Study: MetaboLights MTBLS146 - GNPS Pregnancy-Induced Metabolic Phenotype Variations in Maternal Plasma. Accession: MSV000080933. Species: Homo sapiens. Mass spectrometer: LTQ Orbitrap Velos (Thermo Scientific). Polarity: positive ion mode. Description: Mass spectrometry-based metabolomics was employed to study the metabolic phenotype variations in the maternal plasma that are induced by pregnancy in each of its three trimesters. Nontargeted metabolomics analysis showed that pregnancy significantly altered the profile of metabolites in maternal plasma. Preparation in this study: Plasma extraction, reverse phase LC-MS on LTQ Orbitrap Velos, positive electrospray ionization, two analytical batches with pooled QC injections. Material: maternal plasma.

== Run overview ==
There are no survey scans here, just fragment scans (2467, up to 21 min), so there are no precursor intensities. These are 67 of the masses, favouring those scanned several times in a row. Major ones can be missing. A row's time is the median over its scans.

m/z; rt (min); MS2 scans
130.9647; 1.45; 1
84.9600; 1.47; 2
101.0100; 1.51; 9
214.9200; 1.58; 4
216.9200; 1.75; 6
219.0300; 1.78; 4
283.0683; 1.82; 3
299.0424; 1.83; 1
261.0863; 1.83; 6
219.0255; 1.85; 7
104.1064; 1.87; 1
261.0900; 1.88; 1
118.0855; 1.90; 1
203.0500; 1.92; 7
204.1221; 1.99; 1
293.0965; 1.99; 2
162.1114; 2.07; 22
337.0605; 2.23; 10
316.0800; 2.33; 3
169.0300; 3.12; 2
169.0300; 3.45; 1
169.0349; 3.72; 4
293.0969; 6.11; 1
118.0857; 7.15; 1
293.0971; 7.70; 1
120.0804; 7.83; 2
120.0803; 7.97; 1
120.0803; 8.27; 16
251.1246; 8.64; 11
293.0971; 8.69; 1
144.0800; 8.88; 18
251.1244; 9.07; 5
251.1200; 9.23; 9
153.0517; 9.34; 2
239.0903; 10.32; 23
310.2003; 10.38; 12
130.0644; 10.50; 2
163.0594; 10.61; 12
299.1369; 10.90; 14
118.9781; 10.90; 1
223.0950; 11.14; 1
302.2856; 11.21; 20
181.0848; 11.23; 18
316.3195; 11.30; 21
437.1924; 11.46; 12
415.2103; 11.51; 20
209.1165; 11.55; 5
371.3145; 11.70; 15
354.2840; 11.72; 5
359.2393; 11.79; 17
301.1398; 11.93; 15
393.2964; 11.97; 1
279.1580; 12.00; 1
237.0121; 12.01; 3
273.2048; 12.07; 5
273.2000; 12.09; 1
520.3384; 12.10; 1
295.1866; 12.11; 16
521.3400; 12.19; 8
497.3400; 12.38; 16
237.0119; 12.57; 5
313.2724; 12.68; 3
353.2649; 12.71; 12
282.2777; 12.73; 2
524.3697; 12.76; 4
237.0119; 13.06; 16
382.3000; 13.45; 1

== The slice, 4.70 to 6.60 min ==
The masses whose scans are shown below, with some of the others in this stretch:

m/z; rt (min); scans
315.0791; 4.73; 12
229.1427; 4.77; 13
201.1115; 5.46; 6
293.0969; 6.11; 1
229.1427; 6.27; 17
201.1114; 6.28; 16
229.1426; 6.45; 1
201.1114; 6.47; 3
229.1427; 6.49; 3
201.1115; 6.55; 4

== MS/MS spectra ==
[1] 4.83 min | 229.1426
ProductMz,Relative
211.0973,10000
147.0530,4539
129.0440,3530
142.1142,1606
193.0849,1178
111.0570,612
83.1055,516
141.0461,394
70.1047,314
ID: The ion is C12H21O4+. A better scan would help confirm this. Some main peaks are unassigned, so the spectrum may be mixed.

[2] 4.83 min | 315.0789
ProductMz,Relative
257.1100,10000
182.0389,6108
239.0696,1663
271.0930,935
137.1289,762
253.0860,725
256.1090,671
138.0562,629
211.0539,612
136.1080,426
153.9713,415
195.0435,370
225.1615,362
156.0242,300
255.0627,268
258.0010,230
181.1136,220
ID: Best ion formula, uncertain: C10H16N2NaO8+. Some main peaks are unassigned, so the spectrum may be mixed.

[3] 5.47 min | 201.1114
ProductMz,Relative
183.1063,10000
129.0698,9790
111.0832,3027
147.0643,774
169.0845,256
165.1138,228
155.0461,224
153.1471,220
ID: Best ion formula, uncertain: C10H17O4+. A better scan would help confirm this. Some main peaks are unassigned, so the spectrum may be mixed.

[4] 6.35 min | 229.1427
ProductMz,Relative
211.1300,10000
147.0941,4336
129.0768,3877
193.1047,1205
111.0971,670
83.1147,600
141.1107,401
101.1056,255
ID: Best ion formula, uncertain: C12H21O4+. A better scan would help confirm this.

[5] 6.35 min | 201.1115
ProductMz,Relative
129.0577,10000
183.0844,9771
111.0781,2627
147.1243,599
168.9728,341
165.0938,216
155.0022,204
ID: Best ion formula, uncertain: C10H17O4+. A better scan would help confirm this. Some main peaks are unassigned, so the spectrum may be mixed.

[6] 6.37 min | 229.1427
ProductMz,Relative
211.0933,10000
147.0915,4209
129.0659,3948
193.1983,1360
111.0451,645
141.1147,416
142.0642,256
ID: Best ion formula, uncertain: C12H21O4+. A better scan would help confirm this. Some main peaks are unassigned, so the spectrum may be mixed.

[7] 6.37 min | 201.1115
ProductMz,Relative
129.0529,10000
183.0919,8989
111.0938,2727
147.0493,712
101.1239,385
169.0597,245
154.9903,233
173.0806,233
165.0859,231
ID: Best ion formula, uncertain: C10H17O4+. A better scan would help confirm this. Some main peaks are unassigned, so the spectrum may be mixed.

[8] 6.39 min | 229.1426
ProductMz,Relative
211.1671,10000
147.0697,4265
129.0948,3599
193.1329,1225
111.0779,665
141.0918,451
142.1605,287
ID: Best ion formula, uncertain: C12H21O4+. A better scan would help confirm this. Some main peaks are unassigned, so the spectrum may be mixed.

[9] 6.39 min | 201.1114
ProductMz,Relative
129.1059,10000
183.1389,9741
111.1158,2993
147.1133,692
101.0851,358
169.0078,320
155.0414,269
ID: Best ion formula, uncertain: C10H17O4+. A better scan would help confirm this. Some main peaks are unassigned, so the spectrum may be mixed.

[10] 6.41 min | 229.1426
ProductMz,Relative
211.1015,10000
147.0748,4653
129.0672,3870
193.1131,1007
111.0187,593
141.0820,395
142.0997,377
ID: Best ion formula, uncertain: C12H21O4+. A better scan would help confirm this. Some main peaks are unassigned, so the spectrum may be mixed.

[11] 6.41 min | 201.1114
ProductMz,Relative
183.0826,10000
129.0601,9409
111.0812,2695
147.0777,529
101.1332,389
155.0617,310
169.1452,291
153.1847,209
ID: Best ion formula, uncertain: C10H17O4+. A better scan would help confirm this. Some main peaks are unassigned, so the spectrum may be mixed.

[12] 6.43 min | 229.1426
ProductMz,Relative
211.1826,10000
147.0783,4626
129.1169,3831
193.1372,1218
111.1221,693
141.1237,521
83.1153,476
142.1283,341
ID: Best ion formula, uncertain: C12H21O4+. A better scan would help confirm this. Some main peaks are unassigned, so the spectrum may be mixed.

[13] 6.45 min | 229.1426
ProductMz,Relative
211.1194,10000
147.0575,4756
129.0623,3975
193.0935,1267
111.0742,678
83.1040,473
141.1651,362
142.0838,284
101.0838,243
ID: The ion is C12H21O4+. A better scan would help confirm this. Some main peaks are unassigned, so the spectrum may be mixed.

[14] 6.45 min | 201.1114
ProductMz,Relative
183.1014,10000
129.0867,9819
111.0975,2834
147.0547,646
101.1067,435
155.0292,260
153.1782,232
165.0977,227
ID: Best ion formula, uncertain: C10H17O4+. A better scan would help confirm this. Some main peaks are unassigned, so the spectrum may be mixed.

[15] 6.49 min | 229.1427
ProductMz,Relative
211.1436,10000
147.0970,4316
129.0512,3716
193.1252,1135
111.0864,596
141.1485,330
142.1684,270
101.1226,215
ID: Best ion formula, uncertain: C12H21O4+. A better scan would help confirm this. Some main peaks are unassigned, so the spectrum may be mixed.

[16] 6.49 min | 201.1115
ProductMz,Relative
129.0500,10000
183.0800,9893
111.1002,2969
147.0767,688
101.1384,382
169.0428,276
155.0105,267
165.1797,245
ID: Best ion formula, uncertain: C10H17O4+. A better scan would help confirm this. Some main peaks are unassigned, so the spectrum may be mixed.

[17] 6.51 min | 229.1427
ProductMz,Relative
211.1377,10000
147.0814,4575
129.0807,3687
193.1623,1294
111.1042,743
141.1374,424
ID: Best ion formula, uncertain: C12H21O4+. A better scan would help confirm this. Some main peaks are unassigned, so the spectrum may be mixed.

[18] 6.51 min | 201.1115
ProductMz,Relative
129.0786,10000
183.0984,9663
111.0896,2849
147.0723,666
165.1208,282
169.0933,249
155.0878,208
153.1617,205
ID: Best ion formula, uncertain: C10H17O4+. A better scan would help confirm this. Some main peaks are unassigned, so the spectrum may be mixed.

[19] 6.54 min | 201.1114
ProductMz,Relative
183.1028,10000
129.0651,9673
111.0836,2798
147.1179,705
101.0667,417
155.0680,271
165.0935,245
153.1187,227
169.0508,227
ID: Best ion formula, uncertain: C10H17O4+. A better scan would help confirm this. Some main peaks are unassigned, so the spectrum may be mixed.

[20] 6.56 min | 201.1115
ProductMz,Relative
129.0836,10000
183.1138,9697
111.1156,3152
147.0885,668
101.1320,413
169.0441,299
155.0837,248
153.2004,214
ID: Best ion formula, uncertain: C10H17O4+. A better scan would help confirm this. Some main peaks are unassigned, so the spectrum may be mixed.

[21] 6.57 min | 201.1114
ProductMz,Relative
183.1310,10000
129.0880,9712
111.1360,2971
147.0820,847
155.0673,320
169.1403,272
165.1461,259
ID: Best ion formula, uncertain: C10H17O4+. A better scan would help confirm this. Some main peaks are unassigned, so the spectrum may be mixed.

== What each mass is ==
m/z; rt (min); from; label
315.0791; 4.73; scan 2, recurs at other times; tentatively C10H16N2NaO8+ (the spectrum may be mixed) (perhaps background, or a peak's tail)
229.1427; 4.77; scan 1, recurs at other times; probably C12H21O4+ (the spectrum may be mixed) (perhaps background, or a peak's tail)
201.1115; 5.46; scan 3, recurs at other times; tentatively C10H17O4+ (the spectrum may be mixed) (perhaps background, or a peak's tail)
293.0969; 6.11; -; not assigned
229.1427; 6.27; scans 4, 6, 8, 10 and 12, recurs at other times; tentatively C12H21O4+ (perhaps background, or a peak's tail)
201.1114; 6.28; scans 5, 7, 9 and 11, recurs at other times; tentatively C10H17O4+ (the spectrum may be mixed) (perhaps background, or a peak's tail)
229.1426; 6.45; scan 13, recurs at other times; probably C12H21O4+ (the spectrum may be mixed) (perhaps background, or a peak's tail)
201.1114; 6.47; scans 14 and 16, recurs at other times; tentatively C10H17O4+ (the spectrum may be mixed) (perhaps background, or a peak's tail)
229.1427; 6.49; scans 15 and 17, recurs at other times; tentatively C12H21O4+ (the spectrum may be mixed) (perhaps background, or a peak's tail)
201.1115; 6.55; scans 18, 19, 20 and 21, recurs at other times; tentatively C10H17O4+ (the spectrum may be mixed) (perhaps background, or a peak's tail)